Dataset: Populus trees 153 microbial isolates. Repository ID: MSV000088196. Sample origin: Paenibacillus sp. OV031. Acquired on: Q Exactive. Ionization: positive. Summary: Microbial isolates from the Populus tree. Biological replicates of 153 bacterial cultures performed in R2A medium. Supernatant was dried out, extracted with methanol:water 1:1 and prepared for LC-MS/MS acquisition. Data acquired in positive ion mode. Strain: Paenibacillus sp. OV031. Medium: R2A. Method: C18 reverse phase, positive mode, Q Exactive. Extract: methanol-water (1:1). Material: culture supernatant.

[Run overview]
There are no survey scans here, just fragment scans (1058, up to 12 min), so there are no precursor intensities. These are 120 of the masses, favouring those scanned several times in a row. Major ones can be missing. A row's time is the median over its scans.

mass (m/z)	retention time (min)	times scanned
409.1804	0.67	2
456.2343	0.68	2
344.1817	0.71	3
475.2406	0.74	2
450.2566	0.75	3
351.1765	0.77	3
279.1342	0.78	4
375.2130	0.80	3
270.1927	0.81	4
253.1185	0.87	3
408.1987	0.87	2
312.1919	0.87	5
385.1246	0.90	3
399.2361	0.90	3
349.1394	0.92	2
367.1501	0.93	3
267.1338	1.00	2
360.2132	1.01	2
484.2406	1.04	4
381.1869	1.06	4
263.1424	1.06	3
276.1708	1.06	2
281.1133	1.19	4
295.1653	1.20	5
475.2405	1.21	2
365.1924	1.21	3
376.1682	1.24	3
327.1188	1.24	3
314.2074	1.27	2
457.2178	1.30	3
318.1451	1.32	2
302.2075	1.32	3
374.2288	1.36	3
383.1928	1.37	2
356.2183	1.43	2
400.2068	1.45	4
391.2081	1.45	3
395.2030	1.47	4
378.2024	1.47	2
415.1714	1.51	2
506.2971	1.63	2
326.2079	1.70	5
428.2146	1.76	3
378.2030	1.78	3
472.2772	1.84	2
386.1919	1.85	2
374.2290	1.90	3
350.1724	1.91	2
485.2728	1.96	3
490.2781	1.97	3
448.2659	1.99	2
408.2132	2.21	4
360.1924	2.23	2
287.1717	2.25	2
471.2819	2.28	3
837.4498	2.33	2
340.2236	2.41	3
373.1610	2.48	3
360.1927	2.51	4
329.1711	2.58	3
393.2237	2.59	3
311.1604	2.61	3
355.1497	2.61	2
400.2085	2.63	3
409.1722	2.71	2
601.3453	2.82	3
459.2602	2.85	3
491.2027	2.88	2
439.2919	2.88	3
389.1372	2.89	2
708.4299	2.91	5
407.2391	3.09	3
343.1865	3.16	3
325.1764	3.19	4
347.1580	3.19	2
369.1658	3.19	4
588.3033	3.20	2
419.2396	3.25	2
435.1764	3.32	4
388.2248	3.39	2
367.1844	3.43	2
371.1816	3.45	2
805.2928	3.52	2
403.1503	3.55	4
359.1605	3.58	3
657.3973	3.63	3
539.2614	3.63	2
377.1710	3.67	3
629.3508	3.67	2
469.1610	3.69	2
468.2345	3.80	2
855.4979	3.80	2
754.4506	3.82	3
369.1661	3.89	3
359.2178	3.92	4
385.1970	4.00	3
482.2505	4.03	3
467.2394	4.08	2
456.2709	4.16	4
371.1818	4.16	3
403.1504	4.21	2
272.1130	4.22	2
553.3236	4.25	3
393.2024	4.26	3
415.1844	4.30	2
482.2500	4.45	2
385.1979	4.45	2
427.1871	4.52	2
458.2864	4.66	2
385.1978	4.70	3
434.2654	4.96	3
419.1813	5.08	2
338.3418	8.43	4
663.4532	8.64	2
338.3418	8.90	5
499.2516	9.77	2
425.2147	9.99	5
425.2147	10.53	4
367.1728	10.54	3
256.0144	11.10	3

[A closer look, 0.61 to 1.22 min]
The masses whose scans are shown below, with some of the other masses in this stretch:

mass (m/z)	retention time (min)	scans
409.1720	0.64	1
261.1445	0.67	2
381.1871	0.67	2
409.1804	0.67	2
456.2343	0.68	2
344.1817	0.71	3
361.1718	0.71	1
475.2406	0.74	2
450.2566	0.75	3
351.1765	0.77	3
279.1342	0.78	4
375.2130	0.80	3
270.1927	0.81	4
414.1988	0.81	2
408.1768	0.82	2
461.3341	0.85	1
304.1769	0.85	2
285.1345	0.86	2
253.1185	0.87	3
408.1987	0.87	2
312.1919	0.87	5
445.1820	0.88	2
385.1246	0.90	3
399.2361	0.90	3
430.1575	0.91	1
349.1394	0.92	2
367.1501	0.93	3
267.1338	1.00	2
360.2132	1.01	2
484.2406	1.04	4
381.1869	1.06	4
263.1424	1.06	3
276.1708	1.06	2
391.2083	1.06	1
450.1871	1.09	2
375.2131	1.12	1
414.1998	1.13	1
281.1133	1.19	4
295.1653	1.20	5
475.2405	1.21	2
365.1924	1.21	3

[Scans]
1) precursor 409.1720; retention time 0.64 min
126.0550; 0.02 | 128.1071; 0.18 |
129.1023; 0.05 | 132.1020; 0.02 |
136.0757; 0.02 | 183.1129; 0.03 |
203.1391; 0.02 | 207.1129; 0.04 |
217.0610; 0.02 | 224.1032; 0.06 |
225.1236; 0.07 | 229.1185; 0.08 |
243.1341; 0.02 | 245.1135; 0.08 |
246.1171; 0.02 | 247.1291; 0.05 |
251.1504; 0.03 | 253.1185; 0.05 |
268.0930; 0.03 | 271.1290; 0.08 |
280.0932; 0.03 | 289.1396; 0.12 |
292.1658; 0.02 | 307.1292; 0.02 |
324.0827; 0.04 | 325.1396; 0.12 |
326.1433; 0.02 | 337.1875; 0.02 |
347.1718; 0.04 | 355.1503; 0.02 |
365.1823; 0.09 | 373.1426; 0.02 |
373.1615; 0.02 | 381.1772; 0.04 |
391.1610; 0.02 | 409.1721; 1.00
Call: Best ion formula, uncertain: C18H25N4O7+. Confidence 0.72.
Peaks: 409.1721 precursor | 391.1610 C18H23N4O6+ | 381.1772 C17H25N4O6+ | 365.1823 C17H25N4O5+ | 355.1503 C16H23N2O7+ | 347.1718 C17H23N4O4+ | 337.1875 C16H25N4O4+ | 325.1396 C15H21N2O6+ | 324.0827 C13H14N3O7+ | 307.1292 C15H19N2O5+ | 292.1658 C15H22N3O3+ | 289.1396 C12H21N2O6+ | 280.0932 C12H14N3O5+ | 271.1290 C12H19N2O5+ | 268.0930 C11H14N3O5+ | 253.1185 C12H17N2O4+ | 251.1504 C12H19N4O2+ | 247.1291 C10H19N2O5+ | 245.1135 C10H17N2O5+ | 243.1341 C11H19N2O4+ | 229.1185 C10H17N2O4+ | 225.1236 C11H17N2O3+ | 224.1032 C10H14N3O3+ | 217.0610 C11H9N2O3+ | 207.1129 C11H15N2O2+ | 203.1391 C9H19N2O3+ | 183.1129 C9H15N2O2+ | 136.0757 C8H10NO+ | 132.1020 C6H14NO2+ | 128.1071 C7H14NO+ | 126.0550 C6H8NO2+

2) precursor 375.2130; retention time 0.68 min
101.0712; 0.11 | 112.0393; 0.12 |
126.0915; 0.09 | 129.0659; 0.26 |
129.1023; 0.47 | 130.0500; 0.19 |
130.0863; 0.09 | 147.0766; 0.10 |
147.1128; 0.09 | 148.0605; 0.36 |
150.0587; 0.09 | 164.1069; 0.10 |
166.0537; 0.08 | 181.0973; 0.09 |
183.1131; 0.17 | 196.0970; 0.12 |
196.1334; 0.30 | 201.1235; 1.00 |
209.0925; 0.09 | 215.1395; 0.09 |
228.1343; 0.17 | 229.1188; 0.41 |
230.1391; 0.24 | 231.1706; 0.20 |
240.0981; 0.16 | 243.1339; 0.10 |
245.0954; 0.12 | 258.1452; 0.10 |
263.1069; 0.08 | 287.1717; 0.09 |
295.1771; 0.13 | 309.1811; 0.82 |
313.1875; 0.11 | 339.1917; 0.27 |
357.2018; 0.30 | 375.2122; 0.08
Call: C17H31N2O7+; most likely C17H30N2O7 as [M+H]+. No structure assigned. Confidence 0.83.
Peaks: 375.2122 precursor | 357.2018 C17H29N2O6+ | 339.1917 C17H27N2O5+ | 313.1875 C16H27NO5+• | 309.1811 C16H25N2O4+ | 295.1771 C16H25NO4+• | 243.1339 C11H19N2O4+ | 231.1706 C11H23N2O3+ | 230.1391 C11H20NO4+ | 229.1188 C10H17N2O4+ | 215.1395 C10H19N2O3+ | 201.1235 C9H17N2O3+ | 196.1334 C11H18NO2+ | 196.0970 C10H14NO3+ | 183.1131 C9H15N2O2+ | 181.0973 C9H13N2O2+ | 164.1069 C10H14NO+ | 148.0605 C5H10NO4+ | 147.1128 C6H15N2O2+ | 147.0766 C5H11N2O3+ | 130.0863 C6H12NO2+ | 130.0500 C5H8NO3+ | 129.0659 C5H9N2O2+ | 126.0915 C7H12NO+ | 112.0393 C5H6NO2+ | 101.0712 C4H9N2O+

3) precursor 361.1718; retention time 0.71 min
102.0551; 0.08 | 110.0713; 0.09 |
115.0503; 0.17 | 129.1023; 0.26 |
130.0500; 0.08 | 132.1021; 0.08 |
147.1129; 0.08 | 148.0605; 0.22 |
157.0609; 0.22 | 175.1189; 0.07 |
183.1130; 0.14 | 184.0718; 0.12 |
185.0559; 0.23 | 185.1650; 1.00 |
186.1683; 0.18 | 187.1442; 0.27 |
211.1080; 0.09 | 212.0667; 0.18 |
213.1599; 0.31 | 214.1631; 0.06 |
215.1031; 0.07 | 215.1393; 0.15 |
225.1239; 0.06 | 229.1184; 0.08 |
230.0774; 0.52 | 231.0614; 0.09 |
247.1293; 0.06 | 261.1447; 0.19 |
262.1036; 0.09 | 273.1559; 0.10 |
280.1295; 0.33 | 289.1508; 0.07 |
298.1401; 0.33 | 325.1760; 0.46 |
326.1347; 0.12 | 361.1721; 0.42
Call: Best ion formula, uncertain: C14H25N4O7+. Confidence 0.53.
Peaks: 361.1721 precursor | 326.1347 C14H20N3O6+ | 298.1401 C13H20N3O5+ | 289.1508 C11H21N4O5+ | 280.1295 C13H18N3O4+ | 273.1559 C11H21N4O4+ | 262.1036 C9H16N3O6+ | 261.1447 C11H21N2O5+ | 247.1293 C10H19N2O5+ | 231.0614 C8H11N2O6+ | 230.0774 C8H12N3O5+ | 229.1184 C10H17N2O4+ | 225.1239 C11H17N2O3+ | 215.1393 C10H19N2O3+ | 215.1031 C9H15N2O4+ | 213.1599 C11H21N2O2+ | 212.0667 C8H10N3O4+ | 211.1080 C10H15N2O3+ | 187.1442 C9H19N2O2+ | 185.1650 C10H21N2O+ | 185.0559 C7H9N2O4+ | 184.0718 C7H10N3O3+ | 183.1130 C9H15N2O2+ | 175.1189 C6H15N4O2+ | 157.0609 C6H9N2O3+ | 148.0605 C5H10NO4+ | 147.1129 C6H15N2O2+ | 132.1021 C6H14NO2+ | 130.0500 C5H8NO3+ | 115.0503 C4H7N2O2+ | 110.0713 C5H8N3+ | 102.0551 C4H8NO2+

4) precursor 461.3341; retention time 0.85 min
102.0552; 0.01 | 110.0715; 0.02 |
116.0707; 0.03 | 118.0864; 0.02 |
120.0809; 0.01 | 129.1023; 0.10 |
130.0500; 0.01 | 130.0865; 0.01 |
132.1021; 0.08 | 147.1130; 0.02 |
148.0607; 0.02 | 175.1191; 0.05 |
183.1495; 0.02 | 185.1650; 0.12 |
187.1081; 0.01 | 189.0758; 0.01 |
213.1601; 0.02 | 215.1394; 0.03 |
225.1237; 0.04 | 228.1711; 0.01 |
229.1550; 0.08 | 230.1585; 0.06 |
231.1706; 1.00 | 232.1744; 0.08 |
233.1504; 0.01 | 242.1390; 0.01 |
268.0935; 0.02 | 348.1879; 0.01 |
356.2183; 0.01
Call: The ion is C22H45N4O6+. Confidence 1.00. Likely class: Carboxylic acids and derivatives.
Peaks: 231.1706 C11H23N2O3+ | 229.1550 C11H21N2O3+ | 185.1650 C10H21N2O+ | 175.1191 C6H15N4O2+ | 132.1021 C6H14NO2+

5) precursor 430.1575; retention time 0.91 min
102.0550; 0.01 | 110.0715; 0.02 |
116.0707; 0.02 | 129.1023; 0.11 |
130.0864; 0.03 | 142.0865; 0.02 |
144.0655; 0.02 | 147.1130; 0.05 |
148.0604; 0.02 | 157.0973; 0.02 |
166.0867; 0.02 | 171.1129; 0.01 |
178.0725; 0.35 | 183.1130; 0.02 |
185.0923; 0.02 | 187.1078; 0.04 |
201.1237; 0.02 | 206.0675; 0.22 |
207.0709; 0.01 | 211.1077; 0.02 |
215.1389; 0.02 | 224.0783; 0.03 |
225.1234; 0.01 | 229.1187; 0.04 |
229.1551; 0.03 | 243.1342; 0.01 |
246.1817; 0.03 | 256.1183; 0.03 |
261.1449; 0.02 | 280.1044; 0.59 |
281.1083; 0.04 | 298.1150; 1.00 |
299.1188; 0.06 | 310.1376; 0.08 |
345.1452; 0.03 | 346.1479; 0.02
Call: Best ion formula, uncertain: C19H25N3NaO7+. Another ion of the same compound would help confirm this.

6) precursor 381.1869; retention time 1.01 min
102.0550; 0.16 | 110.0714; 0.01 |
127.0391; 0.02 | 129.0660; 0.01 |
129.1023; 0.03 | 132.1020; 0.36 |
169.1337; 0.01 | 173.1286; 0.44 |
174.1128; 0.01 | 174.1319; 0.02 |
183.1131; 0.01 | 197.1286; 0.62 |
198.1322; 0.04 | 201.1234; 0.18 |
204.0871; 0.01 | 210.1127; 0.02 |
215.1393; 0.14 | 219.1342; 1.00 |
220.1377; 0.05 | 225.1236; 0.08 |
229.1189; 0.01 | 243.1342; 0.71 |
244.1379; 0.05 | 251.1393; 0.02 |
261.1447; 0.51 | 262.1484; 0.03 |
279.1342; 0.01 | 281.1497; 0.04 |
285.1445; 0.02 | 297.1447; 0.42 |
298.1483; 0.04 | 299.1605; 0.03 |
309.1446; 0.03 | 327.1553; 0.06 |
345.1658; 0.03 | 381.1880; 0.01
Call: C15H29N2O9+; most likely C15H28N2O9 as [M+H]+. No structure assigned. Confidence 0.90. Likely class: Carboxylic acids and derivatives.
Peaks: 381.1880 precursor | 327.1553 C15H23N2O6+ | 297.1447 C14H21N2O5+ | 261.1447 C11H21N2O5+ | 243.1342 C11H19N2O4+ | 219.1342 C9H19N2O4+ | 215.1393 C10H19N2O3+ | 201.1234 C9H17N2O3+ | 197.1286 C10H17N2O2+ | 173.1286 C8H17N2O2+ | 132.1020 C6H14NO2+ | 102.0550 C4H8NO2+

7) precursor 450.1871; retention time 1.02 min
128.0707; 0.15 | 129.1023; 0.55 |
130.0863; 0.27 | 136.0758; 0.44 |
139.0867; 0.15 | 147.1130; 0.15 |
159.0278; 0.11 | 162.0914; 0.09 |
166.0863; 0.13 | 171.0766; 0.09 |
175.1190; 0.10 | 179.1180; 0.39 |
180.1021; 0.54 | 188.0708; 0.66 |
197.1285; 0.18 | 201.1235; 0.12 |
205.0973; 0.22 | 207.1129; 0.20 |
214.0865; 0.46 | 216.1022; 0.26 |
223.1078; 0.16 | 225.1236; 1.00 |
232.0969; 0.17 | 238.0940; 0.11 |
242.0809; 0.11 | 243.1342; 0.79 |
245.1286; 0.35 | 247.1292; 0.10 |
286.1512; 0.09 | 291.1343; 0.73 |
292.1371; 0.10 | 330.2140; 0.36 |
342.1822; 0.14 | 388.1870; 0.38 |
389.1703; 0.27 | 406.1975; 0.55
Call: Mass differences fit CO2 to 406.1975. Formula candidates: C21H28N3O8+, score 0.67. If right, neutral C21H27N3O8, [M+H]+. Assuming C21H28N3O8+: assigned ions: 406.1975 C20H28N3O6+, 389.1703 C20H25N2O6+, 388.1870 C20H26N3O5+, 342.1822 C19H24N3O3+, 291.1343 C15H19N2O4+, 247.1292 C10H19N2O5+, 245.1286 C14H17N2O2+, 243.1342 C11H19N2O4+, 242.0809 C14H12NO3+, 232.0969 C13H14NO3+, 225.1236 C11H17N2O3+, 223.1078 C11H15N2O3+, 216.1022 C13H14NO2+, 214.0865 C13H12NO2+, 207.1129 C11H15N2O2+, 205.0973 C11H13N2O2+, 201.1235 C9H17N2O3+, 197.1285 C10H17N2O2+, 188.0708 C11H10NO2+, 180.1021 C10H14NO2+, 179.1180 C10H15N2O+, 171.0766 C7H11N2O3+, 166.0863 C9H12NO2+, 162.0914 C10H12NO+, 147.1130 C6H15N2O2+, 139.0867 C7H11N2O+, 136.0758 C8H10NO+, 130.0863 C6H12NO2+, 128.0707 C6H10NO2+.

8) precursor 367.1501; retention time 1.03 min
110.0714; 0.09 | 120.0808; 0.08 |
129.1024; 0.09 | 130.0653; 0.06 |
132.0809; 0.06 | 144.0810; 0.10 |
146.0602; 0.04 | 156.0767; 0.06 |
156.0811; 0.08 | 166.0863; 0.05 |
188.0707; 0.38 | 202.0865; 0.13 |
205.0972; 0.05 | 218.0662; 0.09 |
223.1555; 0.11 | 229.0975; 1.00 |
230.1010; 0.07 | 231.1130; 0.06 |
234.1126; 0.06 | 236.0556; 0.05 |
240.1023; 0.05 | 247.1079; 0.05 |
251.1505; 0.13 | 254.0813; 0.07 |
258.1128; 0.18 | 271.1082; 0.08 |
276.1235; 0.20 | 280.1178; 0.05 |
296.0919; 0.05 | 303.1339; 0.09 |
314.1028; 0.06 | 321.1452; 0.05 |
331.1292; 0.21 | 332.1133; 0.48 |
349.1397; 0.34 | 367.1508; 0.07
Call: Likely 1-beta-D-Glucopyranosyl-L-tryptophan, NC(Cc1cn(C2OC(CO)C(O)C(O)C2O)c2ccccc12)C(=O)O or a close isomer (C17H22N2O7, [M+H]+). Confidence 0.82.
Peaks: 367.1508 precursor | 349.1397 C17H21N2O6+ | 332.1133 C17H18NO6+ | 331.1292 C17H19N2O5+ | 321.1452 C16H21N2O5+ | 314.1028 C17H16NO5+ | 303.1339 C16H19N2O4+ | 296.0919 C17H14NO4+ | 280.1178 C14H18NO5+ | 276.1235 C15H18NO4+ | 271.1082 C15H15N2O3+ | 258.1128 C15H16NO3+ | 254.0813 C15H12NO3+ | 247.1079 C13H15N2O3+ | 240.1023 C15H14NO2+ | 236.0556 C11H10NO5+ | 234.1126 C13H16NO3+ | 231.1130 C13H15N2O2+ | 229.0975 C13H13N2O2+ | 218.0662 C8H12NO6+ | 205.0972 C11H13N2O2+ | 202.0865 C12H12NO2+ | 188.0707 C11H10NO2+ | 166.0863 C9H12NO2+ | 156.0811 C11H10N+ | 146.0602 C9H8NO+ | 144.0810 C10H10N+ | 132.0809 C9H10N+ | 130.0653 C9H8N+

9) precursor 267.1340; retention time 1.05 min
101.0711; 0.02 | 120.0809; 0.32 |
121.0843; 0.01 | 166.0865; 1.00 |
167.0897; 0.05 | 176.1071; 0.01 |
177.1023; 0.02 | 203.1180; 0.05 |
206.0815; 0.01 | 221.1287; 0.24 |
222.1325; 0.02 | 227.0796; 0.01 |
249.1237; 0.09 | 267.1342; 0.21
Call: Likely H-Thr-Phe-OH, CC(O)C(N)C(=O)NC(Cc1ccccc1)C(=O)O or a close isomer (C13H18N2O4, [M+H]+). Confidence 0.85. Likely class: Carboxylic acids and derivatives.
Peaks: 267.1342 precursor | 249.1237 C13H17N2O3+ | 221.1287 C12H17N2O2+ | 203.1180 C12H15N2O+ | 166.0865 C9H12NO2+

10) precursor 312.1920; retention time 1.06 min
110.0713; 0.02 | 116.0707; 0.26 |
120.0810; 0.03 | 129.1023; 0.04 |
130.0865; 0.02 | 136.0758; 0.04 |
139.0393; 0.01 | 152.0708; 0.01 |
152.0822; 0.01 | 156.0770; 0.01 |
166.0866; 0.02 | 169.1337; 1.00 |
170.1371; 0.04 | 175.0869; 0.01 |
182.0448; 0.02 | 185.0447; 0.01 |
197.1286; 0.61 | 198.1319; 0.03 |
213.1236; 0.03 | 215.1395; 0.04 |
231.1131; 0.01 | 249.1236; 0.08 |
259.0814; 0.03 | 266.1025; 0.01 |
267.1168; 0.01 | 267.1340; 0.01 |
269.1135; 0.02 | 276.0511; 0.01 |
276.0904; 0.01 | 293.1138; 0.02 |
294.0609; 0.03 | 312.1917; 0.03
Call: [M+H]+ of C15H25N3O4; a weak lead is Pro-Val-Pro, CC(C)C(NC(=O)C1CCCN1)C(=O)N1CCCC1C(=O)O or something close to it. Confidence 0.52. Likely class: Carboxylic acids and derivatives.
Structure candidates for C15H25N3O4 [M+H]+, most likely first: Pro-Val-Pro, CC(C)C(NC(=O)C1CCCN1)C(=O)N1CCCC1C(=O)O 42% | Val-pro-pro, CC(C)C(N)C(=O)N1CCCC1C(=O)N1CCCC1C(=O)O 11% | something else 47%
Peaks: 312.1917 precursor | 249.1236 C13H17N2O3+ | 215.1395 C10H19N2O3+ | 197.1286 C10H17N2O2+ | 169.1337 C9H17N2O+ | 116.0707 C5H10NO2+

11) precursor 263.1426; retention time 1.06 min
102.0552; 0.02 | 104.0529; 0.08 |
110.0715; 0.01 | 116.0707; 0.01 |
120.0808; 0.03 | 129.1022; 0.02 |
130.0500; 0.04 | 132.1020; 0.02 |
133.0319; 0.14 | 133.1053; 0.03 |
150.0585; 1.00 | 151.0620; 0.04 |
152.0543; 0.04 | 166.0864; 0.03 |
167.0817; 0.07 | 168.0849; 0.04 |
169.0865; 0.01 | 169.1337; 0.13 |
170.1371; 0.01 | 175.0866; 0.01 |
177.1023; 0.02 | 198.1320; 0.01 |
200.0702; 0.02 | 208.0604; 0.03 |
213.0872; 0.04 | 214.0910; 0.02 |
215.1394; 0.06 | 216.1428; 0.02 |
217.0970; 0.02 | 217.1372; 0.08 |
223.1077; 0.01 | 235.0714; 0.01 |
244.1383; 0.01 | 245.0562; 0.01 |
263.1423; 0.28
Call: [M+H]+ of C11H22N2O3S; a weak lead is H-Ile-Met-OH, CCC(C)C(N)C(=O)NC(CCSC)C(=O)O or something close to it. Confidence 0.58. Likely class: Carboxylic acids and derivatives.
Peaks: 263.1423 precursor | 217.1372 C10H21N2OS+ | 215.1394 C10H19N2O3+ | 169.1337 C9H17N2O+ | 167.0817 C8H11N2O2+ | 150.0585 C5H12NO2S+ | 133.0319 C5H9O2S+ | 104.0529 C4H10NS+

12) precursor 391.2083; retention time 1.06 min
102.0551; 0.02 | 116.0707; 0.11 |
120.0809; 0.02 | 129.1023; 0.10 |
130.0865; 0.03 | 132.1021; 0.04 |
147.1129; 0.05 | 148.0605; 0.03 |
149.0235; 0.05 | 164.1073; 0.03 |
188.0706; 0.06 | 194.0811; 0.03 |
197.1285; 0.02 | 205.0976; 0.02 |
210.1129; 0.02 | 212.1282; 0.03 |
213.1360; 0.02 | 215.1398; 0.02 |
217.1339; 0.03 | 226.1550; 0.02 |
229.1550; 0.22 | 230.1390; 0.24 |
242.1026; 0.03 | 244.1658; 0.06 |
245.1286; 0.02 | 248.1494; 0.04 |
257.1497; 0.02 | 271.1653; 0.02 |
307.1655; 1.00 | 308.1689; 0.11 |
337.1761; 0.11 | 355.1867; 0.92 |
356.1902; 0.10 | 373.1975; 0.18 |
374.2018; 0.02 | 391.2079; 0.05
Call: Best ion formula, uncertain: C17H31N2O8+. Confidence 0.76.
Peaks: 391.2079 precursor | 373.1975 C17H29N2O7+ | 355.1867 C17H27N2O6+ | 337.1761 C17H25N2O5+ | 307.1655 C16H23N2O4+ | 248.1494 C11H22NO5+ | 230.1390 C11H20NO4+ | 229.1550 C11H21N2O3+ | 188.0706 C11H10NO2+ | 149.0235 C8H5O3+ | 147.1129 C6H15N2O2+ | 132.1021 C6H14NO2+ | 116.0707 C5H10NO2+

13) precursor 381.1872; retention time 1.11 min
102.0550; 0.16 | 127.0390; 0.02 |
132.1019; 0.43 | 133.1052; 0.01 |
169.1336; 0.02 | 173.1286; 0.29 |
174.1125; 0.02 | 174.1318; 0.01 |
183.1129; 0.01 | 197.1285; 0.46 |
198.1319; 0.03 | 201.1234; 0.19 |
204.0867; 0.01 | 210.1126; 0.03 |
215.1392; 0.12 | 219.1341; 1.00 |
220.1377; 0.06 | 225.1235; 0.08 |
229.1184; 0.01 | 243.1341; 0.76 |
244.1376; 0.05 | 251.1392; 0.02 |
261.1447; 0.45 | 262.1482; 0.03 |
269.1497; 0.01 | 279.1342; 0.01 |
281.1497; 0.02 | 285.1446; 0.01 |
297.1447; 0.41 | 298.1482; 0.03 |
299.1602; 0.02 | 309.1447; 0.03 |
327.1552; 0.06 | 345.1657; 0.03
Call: C15H29N2O9+; most likely C15H28N2O9 as [M+H]+. No structure assigned. Confidence 0.90. Likely class: Carboxylic acids and derivatives.
Peaks: 327.1552 C15H23N2O6+ | 297.1447 C14H21N2O5+ | 261.1447 C11H21N2O5+ | 243.1341 C11H19N2O4+ | 219.1341 C9H19N2O4+ | 215.1392 C10H19N2O3+ | 201.1234 C9H17N2O3+ | 197.1285 C10H17N2O2+ | 173.1286 C8H17N2O2+ | 132.1019 C6H14NO2+ | 102.0550 C4H8NO2+

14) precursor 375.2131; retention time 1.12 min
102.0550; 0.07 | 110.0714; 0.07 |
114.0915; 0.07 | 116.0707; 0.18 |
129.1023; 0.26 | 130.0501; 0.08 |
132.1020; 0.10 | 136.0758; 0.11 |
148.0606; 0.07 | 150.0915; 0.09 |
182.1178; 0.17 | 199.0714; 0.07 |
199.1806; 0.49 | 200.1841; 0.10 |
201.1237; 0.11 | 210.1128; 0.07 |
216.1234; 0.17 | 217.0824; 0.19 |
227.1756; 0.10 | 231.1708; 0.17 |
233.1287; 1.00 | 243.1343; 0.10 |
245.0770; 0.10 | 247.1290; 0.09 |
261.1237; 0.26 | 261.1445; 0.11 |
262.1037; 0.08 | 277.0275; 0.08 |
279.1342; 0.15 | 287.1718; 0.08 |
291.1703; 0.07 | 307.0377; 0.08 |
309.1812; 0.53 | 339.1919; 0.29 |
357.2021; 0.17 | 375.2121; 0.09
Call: C17H31N2O7+; most likely C17H30N2O7 as [M+H]+. No structure assigned. This scan alone may not settle the call. Confidence 0.71.
Peaks: 375.2121 precursor | 357.2021 C17H29N2O6+ | 339.1919 C17H27N2O5+ | 309.1812 C16H25N2O4+ | 291.1703 C16H23N2O3+ | 279.1342 C14H19N2O4+ | 261.1445 C11H21N2O5+ | 261.1237 C14H17N2O3+ | 247.1290 C10H19N2O5+ | 245.0770 C9H13N2O6+ | 243.1343 C11H19N2O4+ | 231.1708 C11H23N2O3+ | 227.1756 C12H23N2O2+ | 217.0824 C8H13N2O5+ | 216.1234 C10H18NO4+ | 210.1128 C11H16NO3+ | 201.1237 C9H17N2O3+ | 199.1806 C11H23N2O+ | 199.0714 C8H11N2O4+ | 182.1178 C10H16NO2+ | 150.0915 C9H12NO+ | 148.0606 C5H10NO4+ | 136.0758 C8H10NO+ | 132.1020 C6H14NO2+ | 130.0501 C5H8NO3+ | 116.0707 C5H10NO2+ | 114.0915 C6H12NO+ | 102.0550 C4H8NO2+

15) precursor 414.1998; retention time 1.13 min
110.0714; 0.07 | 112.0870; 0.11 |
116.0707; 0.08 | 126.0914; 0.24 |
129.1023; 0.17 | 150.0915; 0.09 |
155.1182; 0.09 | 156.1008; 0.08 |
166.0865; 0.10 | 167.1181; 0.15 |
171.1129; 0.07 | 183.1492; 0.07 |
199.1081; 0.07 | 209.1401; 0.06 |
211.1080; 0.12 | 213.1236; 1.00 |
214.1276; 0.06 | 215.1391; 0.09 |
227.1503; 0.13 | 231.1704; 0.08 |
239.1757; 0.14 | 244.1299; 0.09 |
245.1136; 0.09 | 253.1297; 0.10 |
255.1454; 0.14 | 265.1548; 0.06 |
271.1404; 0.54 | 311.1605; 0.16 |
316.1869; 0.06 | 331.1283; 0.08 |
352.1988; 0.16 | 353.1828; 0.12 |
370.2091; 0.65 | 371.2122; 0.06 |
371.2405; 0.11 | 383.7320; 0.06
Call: Mass differences fit CO2 to 370.2091. By mass alone: 171.1129 C8H15N2O2+, 167.1181 C9H15N2O+, 155.1182 C8H15N2O+, 150.0915 C9H12NO+, 126.0914 C7H12NO+, 116.0707 C5H10NO2+, 112.0870 C5H10N3+, 110.0714 C5H8N3+.

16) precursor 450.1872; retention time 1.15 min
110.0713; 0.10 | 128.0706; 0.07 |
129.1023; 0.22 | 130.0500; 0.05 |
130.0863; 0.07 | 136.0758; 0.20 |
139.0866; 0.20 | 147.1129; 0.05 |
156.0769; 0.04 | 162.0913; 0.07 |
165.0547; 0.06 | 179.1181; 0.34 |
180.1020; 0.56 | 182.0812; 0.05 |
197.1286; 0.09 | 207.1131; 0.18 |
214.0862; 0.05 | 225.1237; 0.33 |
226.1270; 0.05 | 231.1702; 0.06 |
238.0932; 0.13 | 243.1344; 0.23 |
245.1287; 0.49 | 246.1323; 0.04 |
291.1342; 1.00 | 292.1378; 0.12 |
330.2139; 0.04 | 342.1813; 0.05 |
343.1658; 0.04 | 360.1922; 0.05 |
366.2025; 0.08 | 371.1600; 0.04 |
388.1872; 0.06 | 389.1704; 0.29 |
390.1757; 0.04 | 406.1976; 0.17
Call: Best ion formula, uncertain: C21H28N3O8+. Confidence 0.52.
Peaks: 406.1976 C20H28N3O6+ | 389.1704 C20H25N2O6+ | 388.1872 C20H26N3O5+ | 371.1600 C20H23N2O5+ | 366.2025 C18H28N3O5+ | 360.1922 C19H26N3O4+ | 343.1658 C19H23N2O4+ | 342.1813 C19H24N3O3+ | 291.1342 C15H19N2O4+ | 245.1287 C14H17N2O2+ | 243.1344 C11H19N2O4+ | 238.0932 C8H16NO7+ | 231.1702 C11H23N2O3+ | 225.1237 C11H17N2O3+ | 214.0862 C13H12NO2+ | 207.1131 C11H15N2O2+ | 197.1286 C10H17N2O2+ | 182.0812 C9H12NO3+ | 180.1020 C10H14NO2+ | 179.1181 C10H15N2O+ | 165.0547 C9H9O3+ | 162.0913 C10H12NO+ | 147.1129 C6H15N2O2+ | 139.0866 C7H11N2O+ | 136.0758 C8H10NO+ | 130.0863 C6H12NO2+ | 130.0500 C5H8NO3+ | 128.0706 C6H10NO2+ | 110.0713 C5H8N3+

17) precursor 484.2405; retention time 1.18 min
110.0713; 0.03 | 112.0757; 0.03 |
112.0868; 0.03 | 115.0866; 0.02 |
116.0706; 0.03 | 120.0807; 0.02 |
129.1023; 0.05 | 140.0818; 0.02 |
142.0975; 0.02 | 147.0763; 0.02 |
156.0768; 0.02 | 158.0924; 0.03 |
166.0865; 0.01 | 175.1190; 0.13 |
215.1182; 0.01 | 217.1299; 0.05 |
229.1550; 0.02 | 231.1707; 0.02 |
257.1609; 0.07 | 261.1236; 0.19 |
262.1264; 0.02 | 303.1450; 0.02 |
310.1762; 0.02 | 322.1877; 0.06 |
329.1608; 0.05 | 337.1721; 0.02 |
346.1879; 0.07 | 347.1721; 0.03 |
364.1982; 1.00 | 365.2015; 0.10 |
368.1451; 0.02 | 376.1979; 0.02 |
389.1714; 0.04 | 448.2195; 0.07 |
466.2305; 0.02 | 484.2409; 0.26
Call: Best ion formula, uncertain: C21H34N5O8+. This scan alone may not settle the call. Confidence 0.68.
Peaks: 484.2409 precursor | 448.2195 C21H30N5O6+ | 389.1714 C20H25N2O6+ | 346.1879 C17H24N5O3+ | 329.1608 C16H25O7+ | 322.1877 C15H24N5O3+ | 261.1236 C14H17N2O3+ | 257.1609 C11H21N4O3+ | 217.1299 C8H17N4O3+ | 175.1190 C6H15N4O2+

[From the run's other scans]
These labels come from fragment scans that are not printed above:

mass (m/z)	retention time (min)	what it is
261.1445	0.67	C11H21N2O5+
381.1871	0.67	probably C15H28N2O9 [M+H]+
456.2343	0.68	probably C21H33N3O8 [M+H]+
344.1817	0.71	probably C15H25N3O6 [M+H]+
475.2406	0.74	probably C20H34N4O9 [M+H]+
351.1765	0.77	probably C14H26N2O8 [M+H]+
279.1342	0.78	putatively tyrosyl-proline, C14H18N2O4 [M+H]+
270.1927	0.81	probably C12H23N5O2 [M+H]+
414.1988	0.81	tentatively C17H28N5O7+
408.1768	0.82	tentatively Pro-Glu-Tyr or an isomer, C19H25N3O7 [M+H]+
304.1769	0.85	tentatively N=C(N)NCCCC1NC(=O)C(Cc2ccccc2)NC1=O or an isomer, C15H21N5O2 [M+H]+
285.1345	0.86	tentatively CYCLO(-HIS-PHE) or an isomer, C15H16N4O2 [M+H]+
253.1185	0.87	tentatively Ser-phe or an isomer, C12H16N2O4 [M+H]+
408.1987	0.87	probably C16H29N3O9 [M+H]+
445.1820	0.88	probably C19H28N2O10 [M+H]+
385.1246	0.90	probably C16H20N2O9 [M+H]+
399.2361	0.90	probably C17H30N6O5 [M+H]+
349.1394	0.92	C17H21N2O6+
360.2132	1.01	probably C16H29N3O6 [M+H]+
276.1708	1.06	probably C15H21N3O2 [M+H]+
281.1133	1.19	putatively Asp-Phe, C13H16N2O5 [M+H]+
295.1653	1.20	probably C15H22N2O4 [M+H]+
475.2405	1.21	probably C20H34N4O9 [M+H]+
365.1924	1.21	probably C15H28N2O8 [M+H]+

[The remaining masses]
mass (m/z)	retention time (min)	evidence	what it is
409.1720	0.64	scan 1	tentatively C18H25N4O7+
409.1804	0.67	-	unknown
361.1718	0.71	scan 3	tentatively C14H25N4O7+
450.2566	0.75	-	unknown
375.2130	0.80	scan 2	probably C17H30N2O7 [M+H]+
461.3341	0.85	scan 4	C22H45N4O6+
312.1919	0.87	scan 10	tentatively Pro-Val-Pro or an isomer, C15H25N3O4 [M+H]+
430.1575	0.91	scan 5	tentatively C19H25N3NaO7+
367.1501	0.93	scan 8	likely 1-beta-D-Glucopyranosyl-L-tryptophan or an isomer, C17H22N2O7 [M+H]+
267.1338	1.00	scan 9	likely H-Thr-Phe-OH or an isomer, C13H18N2O4 [M+H]+
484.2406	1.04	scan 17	tentatively C21H34N5O8+
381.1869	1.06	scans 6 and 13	probably C15H28N2O9 [M+H]+
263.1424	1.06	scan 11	tentatively H-Ile-Met-OH or an isomer, C11H22N2O3S [M+H]+
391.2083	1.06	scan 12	tentatively C17H31N2O8+
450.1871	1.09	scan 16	tentatively C21H28N3O8+
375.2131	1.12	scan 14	probably C17H30N2O7 [M+H]+
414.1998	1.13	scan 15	unknown